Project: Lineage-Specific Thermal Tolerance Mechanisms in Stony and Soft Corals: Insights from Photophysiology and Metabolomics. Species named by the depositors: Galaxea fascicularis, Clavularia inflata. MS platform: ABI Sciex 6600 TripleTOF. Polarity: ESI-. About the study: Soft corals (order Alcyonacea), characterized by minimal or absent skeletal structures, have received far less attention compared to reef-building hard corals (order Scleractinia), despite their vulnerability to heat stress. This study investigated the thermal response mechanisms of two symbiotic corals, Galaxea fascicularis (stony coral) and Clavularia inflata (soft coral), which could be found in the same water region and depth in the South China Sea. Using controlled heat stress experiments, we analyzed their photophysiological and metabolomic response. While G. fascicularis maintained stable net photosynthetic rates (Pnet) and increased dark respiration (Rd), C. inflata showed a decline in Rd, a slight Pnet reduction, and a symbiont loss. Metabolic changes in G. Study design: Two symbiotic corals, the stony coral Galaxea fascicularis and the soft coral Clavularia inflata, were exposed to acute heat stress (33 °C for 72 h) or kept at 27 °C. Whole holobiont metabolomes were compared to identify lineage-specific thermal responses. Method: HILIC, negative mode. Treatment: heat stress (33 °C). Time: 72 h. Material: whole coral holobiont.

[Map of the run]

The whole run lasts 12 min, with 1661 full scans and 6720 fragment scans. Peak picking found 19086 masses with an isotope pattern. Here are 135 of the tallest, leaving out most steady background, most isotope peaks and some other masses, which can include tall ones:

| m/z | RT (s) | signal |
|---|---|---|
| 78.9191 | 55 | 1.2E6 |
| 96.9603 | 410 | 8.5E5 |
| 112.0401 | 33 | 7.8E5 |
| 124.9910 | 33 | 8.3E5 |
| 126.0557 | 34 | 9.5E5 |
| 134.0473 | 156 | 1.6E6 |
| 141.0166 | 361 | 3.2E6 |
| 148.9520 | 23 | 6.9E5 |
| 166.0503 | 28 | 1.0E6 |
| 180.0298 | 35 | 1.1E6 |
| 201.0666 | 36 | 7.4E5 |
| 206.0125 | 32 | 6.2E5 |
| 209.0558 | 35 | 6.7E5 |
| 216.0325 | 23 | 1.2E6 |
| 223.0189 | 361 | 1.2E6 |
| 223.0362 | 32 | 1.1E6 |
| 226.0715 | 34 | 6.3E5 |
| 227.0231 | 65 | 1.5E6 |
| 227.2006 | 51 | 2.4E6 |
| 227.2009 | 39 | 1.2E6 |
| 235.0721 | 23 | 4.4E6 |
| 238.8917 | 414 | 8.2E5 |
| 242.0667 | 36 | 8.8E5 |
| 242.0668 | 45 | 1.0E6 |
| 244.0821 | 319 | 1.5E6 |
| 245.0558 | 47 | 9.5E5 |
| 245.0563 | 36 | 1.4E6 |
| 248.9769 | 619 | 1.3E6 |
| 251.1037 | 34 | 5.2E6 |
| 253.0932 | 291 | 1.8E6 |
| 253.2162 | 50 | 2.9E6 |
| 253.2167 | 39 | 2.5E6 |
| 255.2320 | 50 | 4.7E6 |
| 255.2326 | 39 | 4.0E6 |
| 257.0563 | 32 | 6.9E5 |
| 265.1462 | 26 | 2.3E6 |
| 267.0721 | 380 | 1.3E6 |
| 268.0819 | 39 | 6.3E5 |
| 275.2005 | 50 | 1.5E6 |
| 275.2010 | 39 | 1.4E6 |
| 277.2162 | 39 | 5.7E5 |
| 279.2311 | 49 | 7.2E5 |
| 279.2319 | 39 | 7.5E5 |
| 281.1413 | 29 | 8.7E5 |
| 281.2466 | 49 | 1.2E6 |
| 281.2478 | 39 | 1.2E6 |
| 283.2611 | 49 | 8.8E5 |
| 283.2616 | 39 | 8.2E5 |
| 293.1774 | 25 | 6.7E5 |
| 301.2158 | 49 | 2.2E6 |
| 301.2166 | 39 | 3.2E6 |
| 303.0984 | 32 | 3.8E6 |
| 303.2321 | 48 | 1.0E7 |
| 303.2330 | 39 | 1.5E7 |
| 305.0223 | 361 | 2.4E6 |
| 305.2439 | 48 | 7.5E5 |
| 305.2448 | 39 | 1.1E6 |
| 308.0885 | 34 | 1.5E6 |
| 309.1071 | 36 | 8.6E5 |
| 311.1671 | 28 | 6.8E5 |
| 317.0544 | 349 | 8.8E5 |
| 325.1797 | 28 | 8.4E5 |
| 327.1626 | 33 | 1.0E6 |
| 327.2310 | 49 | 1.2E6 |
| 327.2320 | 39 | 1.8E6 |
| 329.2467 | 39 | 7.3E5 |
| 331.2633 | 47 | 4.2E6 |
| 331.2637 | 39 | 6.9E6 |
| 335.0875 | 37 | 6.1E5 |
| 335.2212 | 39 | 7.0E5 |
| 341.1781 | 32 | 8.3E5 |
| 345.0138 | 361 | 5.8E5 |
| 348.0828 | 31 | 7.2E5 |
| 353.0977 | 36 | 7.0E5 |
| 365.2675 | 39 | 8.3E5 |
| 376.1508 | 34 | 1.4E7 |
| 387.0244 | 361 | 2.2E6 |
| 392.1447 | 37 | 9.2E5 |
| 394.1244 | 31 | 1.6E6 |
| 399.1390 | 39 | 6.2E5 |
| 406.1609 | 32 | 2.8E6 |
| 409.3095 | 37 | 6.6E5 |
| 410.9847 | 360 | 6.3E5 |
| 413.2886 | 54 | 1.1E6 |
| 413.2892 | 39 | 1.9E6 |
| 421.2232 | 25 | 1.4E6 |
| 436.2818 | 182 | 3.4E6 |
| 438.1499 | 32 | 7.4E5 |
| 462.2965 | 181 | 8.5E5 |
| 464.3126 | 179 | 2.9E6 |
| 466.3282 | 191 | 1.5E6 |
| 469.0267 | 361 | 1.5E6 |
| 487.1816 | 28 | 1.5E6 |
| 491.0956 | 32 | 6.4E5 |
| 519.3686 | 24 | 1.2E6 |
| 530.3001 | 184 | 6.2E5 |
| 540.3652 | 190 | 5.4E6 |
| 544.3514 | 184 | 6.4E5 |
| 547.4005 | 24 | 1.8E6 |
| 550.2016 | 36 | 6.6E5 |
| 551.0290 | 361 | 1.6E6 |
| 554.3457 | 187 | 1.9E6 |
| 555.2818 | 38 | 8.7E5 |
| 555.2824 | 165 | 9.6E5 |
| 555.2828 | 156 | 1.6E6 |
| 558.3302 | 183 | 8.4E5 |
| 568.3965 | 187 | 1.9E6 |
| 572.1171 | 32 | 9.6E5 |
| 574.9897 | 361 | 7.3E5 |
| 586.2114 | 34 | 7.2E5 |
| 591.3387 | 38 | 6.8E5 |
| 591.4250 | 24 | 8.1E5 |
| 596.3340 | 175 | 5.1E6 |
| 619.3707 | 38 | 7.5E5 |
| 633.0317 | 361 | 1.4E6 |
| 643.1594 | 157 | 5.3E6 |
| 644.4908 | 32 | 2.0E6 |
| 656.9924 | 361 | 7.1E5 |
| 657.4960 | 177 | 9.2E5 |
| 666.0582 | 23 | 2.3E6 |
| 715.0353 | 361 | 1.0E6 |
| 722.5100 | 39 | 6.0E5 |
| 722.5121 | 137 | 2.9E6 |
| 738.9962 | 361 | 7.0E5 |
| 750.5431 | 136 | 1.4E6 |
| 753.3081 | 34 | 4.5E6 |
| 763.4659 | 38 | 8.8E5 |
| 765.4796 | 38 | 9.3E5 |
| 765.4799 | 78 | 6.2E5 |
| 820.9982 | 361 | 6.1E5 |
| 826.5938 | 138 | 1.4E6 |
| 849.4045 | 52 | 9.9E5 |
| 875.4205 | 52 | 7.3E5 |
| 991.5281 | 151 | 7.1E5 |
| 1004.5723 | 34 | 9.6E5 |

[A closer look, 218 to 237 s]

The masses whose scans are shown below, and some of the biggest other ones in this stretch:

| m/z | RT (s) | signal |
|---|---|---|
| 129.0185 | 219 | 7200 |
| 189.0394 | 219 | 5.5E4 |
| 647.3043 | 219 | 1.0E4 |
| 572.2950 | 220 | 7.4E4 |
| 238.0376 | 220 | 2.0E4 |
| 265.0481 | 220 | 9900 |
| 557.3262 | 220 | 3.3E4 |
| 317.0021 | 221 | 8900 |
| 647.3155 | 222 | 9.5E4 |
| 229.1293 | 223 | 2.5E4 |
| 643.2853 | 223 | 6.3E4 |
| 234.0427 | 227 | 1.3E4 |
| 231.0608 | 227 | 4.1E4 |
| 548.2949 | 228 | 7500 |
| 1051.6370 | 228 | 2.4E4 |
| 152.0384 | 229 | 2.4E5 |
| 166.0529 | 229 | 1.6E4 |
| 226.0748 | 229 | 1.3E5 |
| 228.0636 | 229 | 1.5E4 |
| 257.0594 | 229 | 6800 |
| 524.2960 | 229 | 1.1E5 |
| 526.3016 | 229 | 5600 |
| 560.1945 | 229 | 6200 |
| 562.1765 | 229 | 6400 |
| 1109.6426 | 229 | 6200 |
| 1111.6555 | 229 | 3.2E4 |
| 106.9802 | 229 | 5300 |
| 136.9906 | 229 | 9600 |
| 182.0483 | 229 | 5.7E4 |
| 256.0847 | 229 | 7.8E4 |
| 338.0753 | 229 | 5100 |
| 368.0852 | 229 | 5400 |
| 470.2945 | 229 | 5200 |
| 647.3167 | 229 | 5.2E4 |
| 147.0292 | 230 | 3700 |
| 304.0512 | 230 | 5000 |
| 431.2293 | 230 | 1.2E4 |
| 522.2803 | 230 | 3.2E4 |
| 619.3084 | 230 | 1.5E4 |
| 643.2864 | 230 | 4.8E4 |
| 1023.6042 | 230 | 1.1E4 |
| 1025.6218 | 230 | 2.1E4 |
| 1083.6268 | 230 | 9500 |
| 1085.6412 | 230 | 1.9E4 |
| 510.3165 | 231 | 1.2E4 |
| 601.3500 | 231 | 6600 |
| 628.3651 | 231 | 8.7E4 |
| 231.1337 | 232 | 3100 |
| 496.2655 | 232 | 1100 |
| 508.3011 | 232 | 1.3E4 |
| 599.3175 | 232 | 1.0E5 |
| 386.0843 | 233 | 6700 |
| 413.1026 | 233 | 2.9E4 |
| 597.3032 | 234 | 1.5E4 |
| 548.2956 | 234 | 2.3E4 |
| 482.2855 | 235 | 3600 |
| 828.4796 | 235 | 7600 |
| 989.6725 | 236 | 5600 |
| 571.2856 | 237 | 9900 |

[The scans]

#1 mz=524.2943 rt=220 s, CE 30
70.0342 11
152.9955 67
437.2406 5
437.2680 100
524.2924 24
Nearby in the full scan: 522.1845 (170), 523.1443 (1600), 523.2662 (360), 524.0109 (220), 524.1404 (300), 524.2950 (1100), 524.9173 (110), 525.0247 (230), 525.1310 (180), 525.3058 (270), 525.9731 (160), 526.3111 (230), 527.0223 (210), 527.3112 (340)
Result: Tentatively the lipid LPS 18:0 (C24H48NO9P, [M-H]-).
Assigned peaks:
  152.9955 = C3H6O5P-
  437.2680 = C21H42O7P- (C3H5NO2 lost)

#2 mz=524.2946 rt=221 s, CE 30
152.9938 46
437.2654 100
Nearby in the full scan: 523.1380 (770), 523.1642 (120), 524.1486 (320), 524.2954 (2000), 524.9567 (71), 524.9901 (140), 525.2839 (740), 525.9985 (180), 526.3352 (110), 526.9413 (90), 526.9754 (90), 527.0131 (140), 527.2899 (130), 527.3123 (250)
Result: Tentatively the lipid LPS 18:0 (C24H48NO9P, [M-H]-).
Assigned peaks:
  437.2654 = C21H42O7P- (C3H5NO2 lost)

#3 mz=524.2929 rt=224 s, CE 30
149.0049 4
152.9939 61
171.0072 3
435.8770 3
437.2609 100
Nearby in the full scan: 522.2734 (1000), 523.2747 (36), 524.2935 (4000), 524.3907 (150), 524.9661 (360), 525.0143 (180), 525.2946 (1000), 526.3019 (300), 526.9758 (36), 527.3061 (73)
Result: Tentatively the lipid LPS 18:0 (C24H48NO9P, [M-H]-).

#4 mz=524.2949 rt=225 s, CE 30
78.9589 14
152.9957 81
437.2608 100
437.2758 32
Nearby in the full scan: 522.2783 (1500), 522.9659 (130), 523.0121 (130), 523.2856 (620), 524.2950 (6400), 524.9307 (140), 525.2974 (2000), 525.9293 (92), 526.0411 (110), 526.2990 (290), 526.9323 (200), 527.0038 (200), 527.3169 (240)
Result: Ion formula C24H47NO9P-; adduct and structure open.

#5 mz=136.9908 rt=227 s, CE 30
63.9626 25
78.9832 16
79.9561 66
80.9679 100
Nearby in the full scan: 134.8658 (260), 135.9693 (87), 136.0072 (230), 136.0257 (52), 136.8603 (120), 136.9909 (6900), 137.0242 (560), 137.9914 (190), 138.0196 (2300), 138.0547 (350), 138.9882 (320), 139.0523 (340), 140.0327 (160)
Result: Ion formula C3H5O4S-; adduct and structure open. A better scan would help confirm this.

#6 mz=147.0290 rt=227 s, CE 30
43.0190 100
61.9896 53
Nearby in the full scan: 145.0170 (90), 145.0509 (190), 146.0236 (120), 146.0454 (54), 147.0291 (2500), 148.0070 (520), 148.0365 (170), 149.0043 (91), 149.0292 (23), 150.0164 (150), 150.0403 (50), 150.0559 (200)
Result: Ion formula probably C5H7O5-. A better scan would help confirm this.
Assigned peaks:
  43.0190 = C2H3O-

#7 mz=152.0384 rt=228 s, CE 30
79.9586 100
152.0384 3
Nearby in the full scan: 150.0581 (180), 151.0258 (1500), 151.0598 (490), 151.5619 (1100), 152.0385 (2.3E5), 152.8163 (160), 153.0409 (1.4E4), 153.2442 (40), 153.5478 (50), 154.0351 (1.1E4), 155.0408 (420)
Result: Ion formula probably C5H4N5O-. The selected precursor is its M+2 isotope peak.

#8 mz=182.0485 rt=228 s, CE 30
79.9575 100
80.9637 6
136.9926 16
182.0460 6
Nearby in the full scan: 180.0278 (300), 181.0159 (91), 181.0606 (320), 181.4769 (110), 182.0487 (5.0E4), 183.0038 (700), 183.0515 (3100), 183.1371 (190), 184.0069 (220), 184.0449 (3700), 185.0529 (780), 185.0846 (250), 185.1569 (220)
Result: Likely formula C5H13NO4S ([M-H]-, ion C5H12NO4S-). Class: Organic sulfonic acids and derivatives.
Chance of each structure for C5H13NO4S [M-H]-:
  0.14 CN(C)C(O)CCS(=O)(=O)O (in silico)
  0.86 other
Assigned peaks:
  136.9926 = C3H5O4S- (C2H7N lost)

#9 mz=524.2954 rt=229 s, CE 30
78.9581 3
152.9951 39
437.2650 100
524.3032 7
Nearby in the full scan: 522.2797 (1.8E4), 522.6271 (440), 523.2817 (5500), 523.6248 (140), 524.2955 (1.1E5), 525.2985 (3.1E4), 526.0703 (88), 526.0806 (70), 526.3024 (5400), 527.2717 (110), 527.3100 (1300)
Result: Likely the lipid LPS 18:0 (C24H48NO9P, [M-H]-).
Assigned peaks:
  152.9951 = C3H6O5P-
  437.2650 = C21H42O7P- (C3H5NO2 lost)
  524.3032 = C24H47NO9P- precursor

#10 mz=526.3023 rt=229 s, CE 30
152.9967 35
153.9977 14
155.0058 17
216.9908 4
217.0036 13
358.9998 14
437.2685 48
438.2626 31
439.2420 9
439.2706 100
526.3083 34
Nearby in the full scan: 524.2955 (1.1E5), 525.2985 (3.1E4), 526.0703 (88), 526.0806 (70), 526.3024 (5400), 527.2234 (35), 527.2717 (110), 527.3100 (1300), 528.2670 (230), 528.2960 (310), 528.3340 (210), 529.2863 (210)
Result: Ion formula probably C24H47NO9P-. The selected precursor is its M+2 isotope peak.

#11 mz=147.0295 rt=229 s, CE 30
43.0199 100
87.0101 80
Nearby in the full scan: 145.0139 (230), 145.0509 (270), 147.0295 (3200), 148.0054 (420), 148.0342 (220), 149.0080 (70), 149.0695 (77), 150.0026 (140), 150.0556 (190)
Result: Ion formula C5H7O5-; adduct and structure open. A better scan would help confirm this.
Assigned peaks:
  43.0199 = C2H3O-
  87.0101 = C3H3O3- (C2H4O2 lost)

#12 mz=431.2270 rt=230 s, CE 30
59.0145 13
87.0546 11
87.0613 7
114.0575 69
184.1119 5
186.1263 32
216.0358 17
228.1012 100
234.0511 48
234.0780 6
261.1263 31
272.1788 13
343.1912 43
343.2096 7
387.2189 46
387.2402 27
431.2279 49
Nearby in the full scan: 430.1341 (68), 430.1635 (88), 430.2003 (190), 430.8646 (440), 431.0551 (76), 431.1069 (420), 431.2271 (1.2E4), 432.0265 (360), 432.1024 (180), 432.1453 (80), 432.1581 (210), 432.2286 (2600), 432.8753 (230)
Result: Likely formula C22H32N4O5 ([M-H]-, ion C22H31N4O5-). Class: Polypeptides. A better scan would help confirm this.
Chance of each structure for C22H32N4O5 [M-H]-:
  0.07 CC(N)C(=O)NC(C(=O)NC(Cc1ccccc1)C(=O)N1CCCC1C(=O)O)C(C)C (in silico)
  0.07 CC(N)C(=O)NC(Cc1ccccc1)C(=O)NC(C(=O)N1CCCC1C(=O)O)C(C)C (in silico)
  0.86 other
Assigned peaks:
  59.0145 = C2H3O2-
  87.0546 = C3H7N2O-
  114.0575 = C5H8NO2-
  184.1119 = C13H14N-
  234.0511 = C10H8N3O4-
  234.0780 = C12H12NO4-
  272.1788 = C16H22N3O-
  387.2402 = C21H31N4O3- (CO2 lost)
  431.2279 = C22H31N4O5- precursor

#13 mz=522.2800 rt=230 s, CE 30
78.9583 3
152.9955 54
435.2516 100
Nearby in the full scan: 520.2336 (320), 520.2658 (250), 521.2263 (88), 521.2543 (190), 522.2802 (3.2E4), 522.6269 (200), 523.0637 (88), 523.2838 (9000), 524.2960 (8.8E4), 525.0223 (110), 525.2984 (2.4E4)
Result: [M-H]- of LPS 18:1, C24H46NO9P.
Assigned peaks:
  152.9955 = C3H6O5P-
  435.2516 = C21H40O7P- (C3H5NO2 lost)

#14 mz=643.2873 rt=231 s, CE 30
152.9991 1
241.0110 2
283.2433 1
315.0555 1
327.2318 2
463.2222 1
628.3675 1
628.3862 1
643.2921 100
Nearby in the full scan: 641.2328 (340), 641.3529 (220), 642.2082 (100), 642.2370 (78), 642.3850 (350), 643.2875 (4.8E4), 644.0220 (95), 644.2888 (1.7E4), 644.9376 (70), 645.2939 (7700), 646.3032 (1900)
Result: Likely the lipid LPI 22:6 (C31H49O12P, [M-H]-).
Assigned peaks:
  241.0110 = C6H10O8P-
  283.2433 = C21H31-
  463.2222 = C25H36O6P-
  643.2921 = C31H48O12P- precursor

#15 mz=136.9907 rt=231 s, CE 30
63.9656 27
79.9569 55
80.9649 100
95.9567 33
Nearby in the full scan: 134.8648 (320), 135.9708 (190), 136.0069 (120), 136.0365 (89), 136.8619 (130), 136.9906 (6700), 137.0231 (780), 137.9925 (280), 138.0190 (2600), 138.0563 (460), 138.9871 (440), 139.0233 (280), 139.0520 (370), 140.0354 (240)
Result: Likely formula C3H6O4S ([M-H]-, ion C3H5O4S-).
Chance of each structure for C3H6O4S [M-H]-:
  0.12 3-oxopropane-1-sulfonic acid, O=CCCS(=O)(=O)O
  0.88 other
Assigned peaks:
  80.9649 = HO3S- (C3H4O lost)

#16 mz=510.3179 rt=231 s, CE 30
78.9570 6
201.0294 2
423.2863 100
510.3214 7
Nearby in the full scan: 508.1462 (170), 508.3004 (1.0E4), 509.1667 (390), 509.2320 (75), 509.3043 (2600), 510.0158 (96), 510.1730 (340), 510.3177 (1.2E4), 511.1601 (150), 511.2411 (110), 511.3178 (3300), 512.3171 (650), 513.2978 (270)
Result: Tentatively the lipid LPS O-18:0 (C24H50NO8P, [M-H]-). A better scan would help confirm this.
Assigned peaks:
  423.2863 = C21H44O6P- (C3H5NO2 lost)
  510.3214 = C24H49NO8P- precursor

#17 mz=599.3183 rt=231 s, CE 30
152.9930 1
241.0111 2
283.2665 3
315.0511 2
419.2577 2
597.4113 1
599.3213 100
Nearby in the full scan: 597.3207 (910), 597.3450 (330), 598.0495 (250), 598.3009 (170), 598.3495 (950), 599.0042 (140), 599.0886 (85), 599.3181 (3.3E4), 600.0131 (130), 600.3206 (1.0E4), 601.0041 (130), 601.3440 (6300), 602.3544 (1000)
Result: Likely the lipid LPI 18:0 (C27H53O12P, [M-H]-).
Assigned peaks:
  241.0111 = C6H10O8P-
  283.2665 = C18H35O2-
  419.2577 = C21H40O6P-
  599.3213 = C27H52O12P- precursor

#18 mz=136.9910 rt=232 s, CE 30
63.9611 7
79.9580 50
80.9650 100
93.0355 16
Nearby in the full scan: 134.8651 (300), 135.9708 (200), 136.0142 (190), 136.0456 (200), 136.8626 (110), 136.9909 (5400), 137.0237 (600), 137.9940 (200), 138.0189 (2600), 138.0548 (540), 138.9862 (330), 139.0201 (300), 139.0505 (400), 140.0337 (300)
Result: Likely formula C3H6O4S ([M-H]-, ion C3H5O4S-).
Chance of each structure for C3H6O4S [M-H]-:
  0.13 3-oxopropane-1-sulfonic acid, O=CCCS(=O)(=O)O
  0.87 other
Assigned peaks:
  80.9650 = HO3S- (C3H4O lost)

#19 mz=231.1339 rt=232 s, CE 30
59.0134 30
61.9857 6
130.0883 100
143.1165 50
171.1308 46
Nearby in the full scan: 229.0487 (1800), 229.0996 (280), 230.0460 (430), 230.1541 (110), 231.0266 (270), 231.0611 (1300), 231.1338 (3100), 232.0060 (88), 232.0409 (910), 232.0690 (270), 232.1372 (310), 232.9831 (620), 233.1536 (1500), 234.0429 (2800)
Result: Ion formula probably C10H19N2O4-.
Chance of each structure for C10H20N2O4 [M-H]-:
  0.29 Threonylleucine, CC(C)CC(NC(=O)C(N)C(C)O)C(=O)O
  0.05 Thr-Ile, CCC(C)C(NC(=O)C(N)C(C)O)C(=O)O
  0.66 other
Assigned peaks:
  59.0134 = C2H3O2-
  130.0883 = C6H12NO2-

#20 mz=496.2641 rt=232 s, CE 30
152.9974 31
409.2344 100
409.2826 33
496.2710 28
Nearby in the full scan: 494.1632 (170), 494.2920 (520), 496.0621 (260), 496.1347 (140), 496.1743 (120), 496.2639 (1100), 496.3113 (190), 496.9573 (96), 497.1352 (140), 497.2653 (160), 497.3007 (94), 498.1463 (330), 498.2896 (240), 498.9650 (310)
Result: Tentatively the lipid LPS 16:0 (C22H44NO9P, [M-H]-).
Assigned peaks:
  152.9974 = C3H6O5P-
  409.2344 = C19H38O7P- (C3H5NO2 lost)
  496.2710 = C22H43NO9P- precursor

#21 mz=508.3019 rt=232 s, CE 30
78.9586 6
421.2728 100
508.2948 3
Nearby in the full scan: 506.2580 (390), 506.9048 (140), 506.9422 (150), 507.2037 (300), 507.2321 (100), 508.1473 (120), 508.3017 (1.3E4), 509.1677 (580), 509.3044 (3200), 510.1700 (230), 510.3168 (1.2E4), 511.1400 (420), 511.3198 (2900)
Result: Likely the lipid LPS O-18:1 (C24H48NO8P, [M-H]-).
Assigned peaks:
  78.9586 = O3P-
  421.2728 = C21H42O6P- (C3H5NO2 lost)

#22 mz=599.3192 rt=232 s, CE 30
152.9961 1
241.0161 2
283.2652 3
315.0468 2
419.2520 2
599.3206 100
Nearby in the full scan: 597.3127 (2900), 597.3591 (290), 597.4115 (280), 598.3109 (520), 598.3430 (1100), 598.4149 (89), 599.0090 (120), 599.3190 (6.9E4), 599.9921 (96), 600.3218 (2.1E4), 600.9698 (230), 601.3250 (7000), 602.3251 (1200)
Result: Ion formula C27H52O12P-; adduct and structure open. Class: Glycerophospholipids.
Assigned peaks:
  152.9961 = C3H6O5P-
  283.2652 = C18H35O2-
  419.2520 = C21H40O6P-
  599.3206 = C27H52O12P- precursor

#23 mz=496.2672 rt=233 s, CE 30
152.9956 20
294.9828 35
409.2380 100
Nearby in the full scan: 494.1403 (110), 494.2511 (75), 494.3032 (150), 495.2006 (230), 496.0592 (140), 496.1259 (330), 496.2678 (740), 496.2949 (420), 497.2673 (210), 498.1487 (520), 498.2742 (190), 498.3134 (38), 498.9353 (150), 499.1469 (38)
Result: Tentatively the lipid LPS 16:0 (C22H44NO9P, [M-H]-). The spectrum may be mixed.
Assigned peaks:
  152.9956 = C3H6O5P-
  409.2380 = C19H38O7P- (C3H5NO2 lost)

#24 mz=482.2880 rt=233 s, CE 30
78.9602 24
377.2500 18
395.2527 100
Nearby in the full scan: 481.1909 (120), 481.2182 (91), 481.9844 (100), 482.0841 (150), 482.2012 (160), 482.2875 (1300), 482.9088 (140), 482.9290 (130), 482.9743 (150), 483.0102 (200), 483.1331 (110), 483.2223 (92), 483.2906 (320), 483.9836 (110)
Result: Ion formula probably C22H45NO8P-. A better scan would help confirm this.

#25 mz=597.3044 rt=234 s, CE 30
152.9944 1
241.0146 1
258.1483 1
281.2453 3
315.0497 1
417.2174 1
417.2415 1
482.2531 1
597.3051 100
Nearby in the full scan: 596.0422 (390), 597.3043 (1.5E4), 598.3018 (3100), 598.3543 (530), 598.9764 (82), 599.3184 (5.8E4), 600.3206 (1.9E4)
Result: Ion formula C27H50O12P-; adduct and structure open. Class: Glycerophospholipids.
Assigned peaks:
  152.9944 = C3H6O5P-
  417.2415 = C21H38O6P-
  597.3051 = C27H50O12P- precursor

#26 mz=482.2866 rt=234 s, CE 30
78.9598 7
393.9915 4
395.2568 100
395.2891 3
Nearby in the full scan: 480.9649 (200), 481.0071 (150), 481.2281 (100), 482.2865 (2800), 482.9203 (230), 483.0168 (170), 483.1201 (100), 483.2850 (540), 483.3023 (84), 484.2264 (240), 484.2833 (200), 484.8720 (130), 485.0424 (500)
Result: Tentatively the lipid LPS O-16:0 (C22H46NO8P, [M-H]-). A better scan would help confirm this.
Assigned peaks:
  78.9598 = O3P-
  395.2568 = C19H40O6P- (C3H5NO2 lost)

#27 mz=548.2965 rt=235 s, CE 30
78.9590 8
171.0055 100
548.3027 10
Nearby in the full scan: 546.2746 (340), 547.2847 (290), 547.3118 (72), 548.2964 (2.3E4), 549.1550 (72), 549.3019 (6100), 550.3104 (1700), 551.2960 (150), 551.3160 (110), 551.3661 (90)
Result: Tentatively the lipid LPS 20:2 (C26H48NO9P, [M-H]-).
Assigned peaks:
  78.9590 = O3P-
  171.0055 = C3H8O6P-
  548.3027 = C26H47NO9P- precursor

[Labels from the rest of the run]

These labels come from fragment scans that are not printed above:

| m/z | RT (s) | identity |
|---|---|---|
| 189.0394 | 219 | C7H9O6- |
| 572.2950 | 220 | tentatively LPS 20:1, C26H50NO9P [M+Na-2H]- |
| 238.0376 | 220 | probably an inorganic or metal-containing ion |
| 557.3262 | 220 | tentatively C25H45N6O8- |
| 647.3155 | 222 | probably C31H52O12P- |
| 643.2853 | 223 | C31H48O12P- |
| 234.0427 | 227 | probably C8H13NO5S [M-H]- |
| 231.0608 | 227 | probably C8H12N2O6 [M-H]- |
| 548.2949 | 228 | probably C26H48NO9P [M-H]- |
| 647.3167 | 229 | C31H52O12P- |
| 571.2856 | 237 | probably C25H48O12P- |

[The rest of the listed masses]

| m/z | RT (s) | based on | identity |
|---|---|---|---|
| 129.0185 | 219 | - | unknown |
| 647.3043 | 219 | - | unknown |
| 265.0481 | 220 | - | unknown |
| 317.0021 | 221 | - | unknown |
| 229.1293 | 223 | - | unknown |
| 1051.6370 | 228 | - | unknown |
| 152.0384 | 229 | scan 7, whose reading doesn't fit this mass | unknown |
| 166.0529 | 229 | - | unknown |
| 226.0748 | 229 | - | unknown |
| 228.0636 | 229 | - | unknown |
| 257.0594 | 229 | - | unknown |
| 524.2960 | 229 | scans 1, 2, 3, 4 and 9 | likely LPS 18:0, C24H48NO9P [M-H]- |
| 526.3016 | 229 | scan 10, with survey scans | probably an isotope peak of 524.2960 |
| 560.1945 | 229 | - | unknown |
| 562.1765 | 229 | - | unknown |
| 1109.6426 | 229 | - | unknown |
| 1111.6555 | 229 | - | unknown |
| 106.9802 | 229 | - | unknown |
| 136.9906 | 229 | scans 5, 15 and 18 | probably C3H6O4S [M-H]- |
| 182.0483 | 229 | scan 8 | probably C5H13NO4S [M-H]- |
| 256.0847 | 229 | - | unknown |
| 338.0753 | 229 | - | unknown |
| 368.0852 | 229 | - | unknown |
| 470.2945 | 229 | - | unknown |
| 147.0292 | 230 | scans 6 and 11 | tentatively C5H7O5- |
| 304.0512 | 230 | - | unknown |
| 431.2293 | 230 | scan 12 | probably C22H32N4O5 [M-H]- |
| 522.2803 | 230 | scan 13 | LPS 18:1, C24H46NO9P [M-H]- |
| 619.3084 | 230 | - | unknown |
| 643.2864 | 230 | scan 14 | likely LPI 22:6, C31H49O12P [M-H]- |
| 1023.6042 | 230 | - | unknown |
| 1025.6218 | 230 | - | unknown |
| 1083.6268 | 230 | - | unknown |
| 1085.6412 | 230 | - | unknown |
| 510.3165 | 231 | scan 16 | tentatively LPS O-18:0, C24H50NO8P [M-H]- |
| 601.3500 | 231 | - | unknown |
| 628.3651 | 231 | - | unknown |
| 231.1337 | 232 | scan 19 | tentatively C10H19N2O4- |
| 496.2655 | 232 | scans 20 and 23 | tentatively LPS 16:0, C22H44NO9P [M-H]- |
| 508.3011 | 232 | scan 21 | likely LPS O-18:1, C24H48NO8P [M-H]- |
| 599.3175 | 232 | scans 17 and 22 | likely LPI 18:0, C27H53O12P [M-H]- |
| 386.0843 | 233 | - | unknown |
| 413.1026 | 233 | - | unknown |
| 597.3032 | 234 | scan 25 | C27H50O12P- |
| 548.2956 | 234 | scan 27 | tentatively LPS 20:2, C26H48NO9P [M-H]- |
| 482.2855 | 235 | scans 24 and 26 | tentatively LPS O-16:0, C22H46NO8P [M-H]- |
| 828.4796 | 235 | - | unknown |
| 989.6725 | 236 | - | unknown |